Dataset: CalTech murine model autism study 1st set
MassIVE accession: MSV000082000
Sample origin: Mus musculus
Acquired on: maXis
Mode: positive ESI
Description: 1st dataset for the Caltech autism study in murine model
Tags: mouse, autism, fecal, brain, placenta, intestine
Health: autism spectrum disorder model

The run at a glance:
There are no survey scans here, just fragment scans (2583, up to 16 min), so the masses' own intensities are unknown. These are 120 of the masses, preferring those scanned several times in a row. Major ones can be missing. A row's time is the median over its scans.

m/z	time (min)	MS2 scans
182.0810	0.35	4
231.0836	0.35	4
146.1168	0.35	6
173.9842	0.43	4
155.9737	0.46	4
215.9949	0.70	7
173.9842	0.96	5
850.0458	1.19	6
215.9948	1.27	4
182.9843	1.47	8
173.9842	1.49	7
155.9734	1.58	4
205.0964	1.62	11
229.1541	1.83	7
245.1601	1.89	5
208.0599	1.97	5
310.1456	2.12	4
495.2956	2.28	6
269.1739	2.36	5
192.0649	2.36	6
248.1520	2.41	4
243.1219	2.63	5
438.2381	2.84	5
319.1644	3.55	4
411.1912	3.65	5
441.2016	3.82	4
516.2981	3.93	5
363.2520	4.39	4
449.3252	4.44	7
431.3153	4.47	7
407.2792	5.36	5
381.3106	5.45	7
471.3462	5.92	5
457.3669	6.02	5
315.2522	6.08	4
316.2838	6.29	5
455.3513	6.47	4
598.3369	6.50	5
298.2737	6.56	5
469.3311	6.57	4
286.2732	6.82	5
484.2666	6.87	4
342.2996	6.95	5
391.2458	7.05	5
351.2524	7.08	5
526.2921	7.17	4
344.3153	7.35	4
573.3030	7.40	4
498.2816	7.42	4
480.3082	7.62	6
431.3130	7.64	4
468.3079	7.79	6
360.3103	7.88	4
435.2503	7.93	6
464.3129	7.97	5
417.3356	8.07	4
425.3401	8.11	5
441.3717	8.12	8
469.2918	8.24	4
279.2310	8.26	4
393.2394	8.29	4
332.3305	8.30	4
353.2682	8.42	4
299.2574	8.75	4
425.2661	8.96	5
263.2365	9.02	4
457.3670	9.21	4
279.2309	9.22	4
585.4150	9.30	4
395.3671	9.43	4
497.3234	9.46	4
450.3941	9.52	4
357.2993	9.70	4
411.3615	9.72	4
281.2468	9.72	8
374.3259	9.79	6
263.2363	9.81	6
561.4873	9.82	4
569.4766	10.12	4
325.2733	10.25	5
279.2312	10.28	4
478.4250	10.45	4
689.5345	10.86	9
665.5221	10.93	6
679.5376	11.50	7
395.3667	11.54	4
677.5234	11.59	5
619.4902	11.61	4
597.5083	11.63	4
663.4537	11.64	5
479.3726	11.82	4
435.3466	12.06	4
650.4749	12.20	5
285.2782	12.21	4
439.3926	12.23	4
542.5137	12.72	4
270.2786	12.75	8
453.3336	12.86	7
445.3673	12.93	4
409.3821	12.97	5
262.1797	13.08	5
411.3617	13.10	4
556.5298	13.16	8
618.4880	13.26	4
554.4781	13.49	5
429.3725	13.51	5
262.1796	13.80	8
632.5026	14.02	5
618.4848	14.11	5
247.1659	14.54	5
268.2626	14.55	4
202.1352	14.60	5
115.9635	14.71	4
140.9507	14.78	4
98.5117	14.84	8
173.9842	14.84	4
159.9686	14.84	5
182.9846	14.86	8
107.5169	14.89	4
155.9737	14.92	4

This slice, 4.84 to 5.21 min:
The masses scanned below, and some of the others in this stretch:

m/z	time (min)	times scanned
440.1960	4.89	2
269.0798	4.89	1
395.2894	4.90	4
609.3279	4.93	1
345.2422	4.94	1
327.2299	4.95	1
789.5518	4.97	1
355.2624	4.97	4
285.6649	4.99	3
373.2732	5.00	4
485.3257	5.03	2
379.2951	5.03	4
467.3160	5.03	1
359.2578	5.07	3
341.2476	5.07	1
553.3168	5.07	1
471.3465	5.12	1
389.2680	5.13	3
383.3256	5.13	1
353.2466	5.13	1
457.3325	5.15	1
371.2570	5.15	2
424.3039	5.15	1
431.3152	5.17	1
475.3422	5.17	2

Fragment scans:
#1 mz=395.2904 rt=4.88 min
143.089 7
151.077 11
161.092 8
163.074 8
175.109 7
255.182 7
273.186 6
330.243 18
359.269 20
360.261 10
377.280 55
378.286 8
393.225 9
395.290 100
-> Tentative composition C22H39N2O4+. This scan alone may not settle the call.

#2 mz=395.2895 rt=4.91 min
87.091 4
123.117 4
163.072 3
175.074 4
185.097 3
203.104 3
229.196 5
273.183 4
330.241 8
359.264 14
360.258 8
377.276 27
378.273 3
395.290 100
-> Tentative composition C22H39N2O4+. This scan alone may not settle the call.

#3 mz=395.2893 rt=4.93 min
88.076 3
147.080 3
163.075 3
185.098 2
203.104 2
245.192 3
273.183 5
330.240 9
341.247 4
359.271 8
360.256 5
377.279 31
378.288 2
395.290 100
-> Tentative composition C22H39N2O4+. This scan alone may not settle the call.
Peaks: 395.290 = C22H39N2O4+ (precursor) | 377.279 = C22H37N2O3+ (loss of H2O) | 163.075 = C10H11O2+ | 147.080 = C10H11O+ | 88.076 = C4H10NO+

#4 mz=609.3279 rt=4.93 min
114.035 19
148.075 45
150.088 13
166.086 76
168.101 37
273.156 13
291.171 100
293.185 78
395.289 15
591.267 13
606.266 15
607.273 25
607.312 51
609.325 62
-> Ion C33H45N4O7+, likely [M+H]+ of C33H44N4O7; structure open. This scan alone may not settle the call.
Peaks: 609.325 = C33H45N4O7+ (precursor) | 395.289 = C22H39N2O4+ | 293.185 = C16H25N2O3+ | 291.171 = C19H21N3+• | 168.101 = C9H14NO2+ | 166.086 = C9H12NO2+ | 148.075 = C9H10NO+

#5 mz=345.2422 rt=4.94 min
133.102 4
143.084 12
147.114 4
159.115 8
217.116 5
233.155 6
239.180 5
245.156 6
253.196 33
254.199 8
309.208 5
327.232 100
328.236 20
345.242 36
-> The ion is C22H33O3+. This scan alone may not settle the call.

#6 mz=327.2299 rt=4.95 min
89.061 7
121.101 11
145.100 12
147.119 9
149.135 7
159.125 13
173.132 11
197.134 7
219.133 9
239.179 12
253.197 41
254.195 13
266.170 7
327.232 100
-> The ion is C22H31O2+. This scan alone may not settle the call.

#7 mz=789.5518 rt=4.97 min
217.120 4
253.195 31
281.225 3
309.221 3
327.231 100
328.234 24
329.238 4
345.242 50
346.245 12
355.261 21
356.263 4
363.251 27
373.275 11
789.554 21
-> Tentative composition C46H77O10+. This scan alone may not settle the call.
Peaks: 789.554 = C46H77O10+ (precursor) | 363.251 = C22H35O4+ | 355.261 = C24H35O2+ | 345.242 = C22H33O3+ | 327.231 = C22H31O2+ | 253.195 = C19H25+
Ranked candidates for C23H38O5 [2M+H]+: 17% Norcholic acid, CC(CC(=O)O)C1CCC2C3C(O)CC4CC(O)CCC4(C)C3CC(O)C12C | 4% Noravicholic acid, CC(CC(=O)O)C1C(O)CC2C3C(O)CC4CC(O)CCC4(C)C3CCC21C | 79% something else

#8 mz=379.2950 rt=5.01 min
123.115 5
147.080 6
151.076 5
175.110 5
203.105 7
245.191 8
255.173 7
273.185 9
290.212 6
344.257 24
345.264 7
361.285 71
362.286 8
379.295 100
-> Tentative composition C22H39N2O3+. This scan alone may not settle the call.

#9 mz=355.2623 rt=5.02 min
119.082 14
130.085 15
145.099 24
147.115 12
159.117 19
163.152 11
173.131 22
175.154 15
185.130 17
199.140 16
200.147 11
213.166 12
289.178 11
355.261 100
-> The ion is C24H35O2+. Much of the strong signal is not assigned to this ion.

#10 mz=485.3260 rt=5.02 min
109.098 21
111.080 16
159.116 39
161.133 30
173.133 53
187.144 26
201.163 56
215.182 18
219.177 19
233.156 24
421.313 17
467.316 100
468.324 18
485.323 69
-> Tentative composition C30H45O5+. This scan alone may not settle the call.

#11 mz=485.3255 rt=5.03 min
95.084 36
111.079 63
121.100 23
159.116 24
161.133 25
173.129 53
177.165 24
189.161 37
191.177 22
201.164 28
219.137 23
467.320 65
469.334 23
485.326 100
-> Tentative composition C30H45O5+. This scan alone may not settle the call.

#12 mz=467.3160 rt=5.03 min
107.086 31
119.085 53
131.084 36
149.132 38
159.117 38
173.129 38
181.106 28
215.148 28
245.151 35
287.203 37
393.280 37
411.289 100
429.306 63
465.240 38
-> Fragments with one fitting formula: 149.132 C11H17+, 119.085 C9H11+.

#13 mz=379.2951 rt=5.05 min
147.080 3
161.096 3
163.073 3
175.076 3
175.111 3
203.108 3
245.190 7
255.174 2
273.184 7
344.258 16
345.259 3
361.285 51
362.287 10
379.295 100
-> Ion C22H39N2O3+, likely [M+H]+ of C22H38N2O3; structure open.

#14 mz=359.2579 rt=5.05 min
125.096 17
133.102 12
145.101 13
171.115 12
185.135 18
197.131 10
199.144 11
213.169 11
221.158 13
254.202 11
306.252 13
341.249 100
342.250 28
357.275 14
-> Tentative composition C23H35O3+.

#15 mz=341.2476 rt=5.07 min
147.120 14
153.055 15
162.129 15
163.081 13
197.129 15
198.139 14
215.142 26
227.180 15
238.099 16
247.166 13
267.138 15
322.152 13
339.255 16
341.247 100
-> The ion is C23H33O2+. This scan alone may not settle the call.

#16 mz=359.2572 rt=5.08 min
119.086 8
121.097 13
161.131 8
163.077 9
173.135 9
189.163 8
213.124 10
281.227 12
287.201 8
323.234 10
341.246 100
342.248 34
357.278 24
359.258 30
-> The ion is C23H35O3+.
Peaks: 359.258 = C23H35O3+ (precursor) | 341.246 = C23H33O2+ (loss of H2O) | 189.163 = C14H21+ | 161.131 = C12H17+
Ranked candidates for C23H38O5 [M+H-2H2O]+: 20% Norcholic acid, CC(CC(=O)O)C1CCC2C3C(O)CC4CC(O)CCC4(C)C3CC(O)C12C | 80% something else

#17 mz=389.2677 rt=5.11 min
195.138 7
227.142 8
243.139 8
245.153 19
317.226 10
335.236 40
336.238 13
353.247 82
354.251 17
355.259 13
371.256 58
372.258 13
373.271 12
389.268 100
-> The ion is C24H37O4+. Class: Steroids and steroid derivatives.
Peaks: 389.268 = C24H37O4+ (precursor) | 371.256 = C24H35O3+ (loss of H2O) | 353.247 = C24H33O2+ (loss of 2 H2O) | 335.236 = C24H31O+ (loss of 3 H2O) | 317.226 = C24H29+ | 245.153 = C16H21O2+ | 227.142 = C16H19O+ | 195.138 = C12H19O2+

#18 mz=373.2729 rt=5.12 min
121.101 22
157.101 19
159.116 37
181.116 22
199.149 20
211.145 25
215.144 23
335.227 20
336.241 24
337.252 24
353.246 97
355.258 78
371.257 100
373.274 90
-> The ion is C24H37O3+.

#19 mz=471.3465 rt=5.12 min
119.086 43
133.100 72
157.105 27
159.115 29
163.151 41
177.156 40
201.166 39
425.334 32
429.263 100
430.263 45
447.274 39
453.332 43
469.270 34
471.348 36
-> The ion is C30H47O4+. Much of the strong signal is not assigned to this ion.

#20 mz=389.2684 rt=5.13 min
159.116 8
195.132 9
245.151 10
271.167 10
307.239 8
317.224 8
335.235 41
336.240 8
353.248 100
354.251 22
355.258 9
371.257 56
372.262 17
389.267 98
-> The ion is C24H37O4+.

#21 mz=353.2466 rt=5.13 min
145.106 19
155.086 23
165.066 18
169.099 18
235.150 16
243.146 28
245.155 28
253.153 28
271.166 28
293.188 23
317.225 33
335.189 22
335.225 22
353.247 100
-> Tentative composition C24H33O2+. Much of the strong signal is not assigned to this ion.

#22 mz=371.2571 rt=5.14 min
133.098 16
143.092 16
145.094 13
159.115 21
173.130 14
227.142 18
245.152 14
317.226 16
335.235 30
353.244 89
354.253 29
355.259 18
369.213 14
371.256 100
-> The ion is C24H35O3+.

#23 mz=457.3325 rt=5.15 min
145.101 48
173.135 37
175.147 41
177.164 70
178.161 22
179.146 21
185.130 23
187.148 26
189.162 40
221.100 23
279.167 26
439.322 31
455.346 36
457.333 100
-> Losses from the precursor: H2O to 439.322.

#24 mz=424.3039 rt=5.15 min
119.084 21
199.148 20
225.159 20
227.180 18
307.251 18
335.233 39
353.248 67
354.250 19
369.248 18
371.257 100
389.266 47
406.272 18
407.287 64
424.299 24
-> The ion is C24H42NO5+. This scan alone may not settle the call.

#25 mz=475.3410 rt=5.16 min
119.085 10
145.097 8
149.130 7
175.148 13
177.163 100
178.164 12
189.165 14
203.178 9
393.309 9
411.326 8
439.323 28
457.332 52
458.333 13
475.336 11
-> The ion is C29H47O5+. This scan alone may not settle the call.

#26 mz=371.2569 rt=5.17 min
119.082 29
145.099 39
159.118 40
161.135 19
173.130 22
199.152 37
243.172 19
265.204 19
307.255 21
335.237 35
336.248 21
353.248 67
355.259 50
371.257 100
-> The ion is C24H35O3+. Much of the strong signal is not assigned to this ion.

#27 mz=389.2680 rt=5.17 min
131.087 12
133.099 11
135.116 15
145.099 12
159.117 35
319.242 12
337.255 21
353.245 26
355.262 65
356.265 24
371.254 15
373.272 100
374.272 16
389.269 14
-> Tentative composition C24H37O4+.

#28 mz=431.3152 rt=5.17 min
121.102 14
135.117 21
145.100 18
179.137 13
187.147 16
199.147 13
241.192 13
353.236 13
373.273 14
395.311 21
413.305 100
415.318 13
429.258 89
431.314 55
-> Tentative composition C27H43O4+.

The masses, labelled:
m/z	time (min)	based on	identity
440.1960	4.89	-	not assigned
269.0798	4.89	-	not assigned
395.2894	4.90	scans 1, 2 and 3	tentatively C22H39N2O4+
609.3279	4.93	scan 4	probably C33H44N4O7 [M+H]+
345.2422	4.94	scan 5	probably C22H33O3+
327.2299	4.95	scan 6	probably C22H31O2+
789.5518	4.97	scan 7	tentatively C46H77O10+
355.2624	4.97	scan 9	probably C24H35O2+ (the spectrum may be mixed)
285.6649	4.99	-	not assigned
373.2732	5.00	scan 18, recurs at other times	probably C24H37O3+ (perhaps background, or a peak's tail)
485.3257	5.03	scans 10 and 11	tentatively C30H45O5+
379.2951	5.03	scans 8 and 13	probably C22H38N2O3 [M+H]+
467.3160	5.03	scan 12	not assigned
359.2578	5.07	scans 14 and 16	tentatively C23H35O3+
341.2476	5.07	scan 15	probably C23H33O2+
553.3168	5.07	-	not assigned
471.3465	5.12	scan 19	probably C30H47O4+ (the spectrum may be mixed)
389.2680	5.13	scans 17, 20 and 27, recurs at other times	C24H37O4+ (perhaps background, or a peak's tail)
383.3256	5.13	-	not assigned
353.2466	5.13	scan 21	tentatively C24H33O2+ (the spectrum may be mixed)
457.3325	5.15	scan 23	not assigned
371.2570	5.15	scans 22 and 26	probably C24H35O3+
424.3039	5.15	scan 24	probably C24H42NO5+
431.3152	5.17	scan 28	tentatively C27H43O4+
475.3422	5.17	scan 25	probably C29H47O5+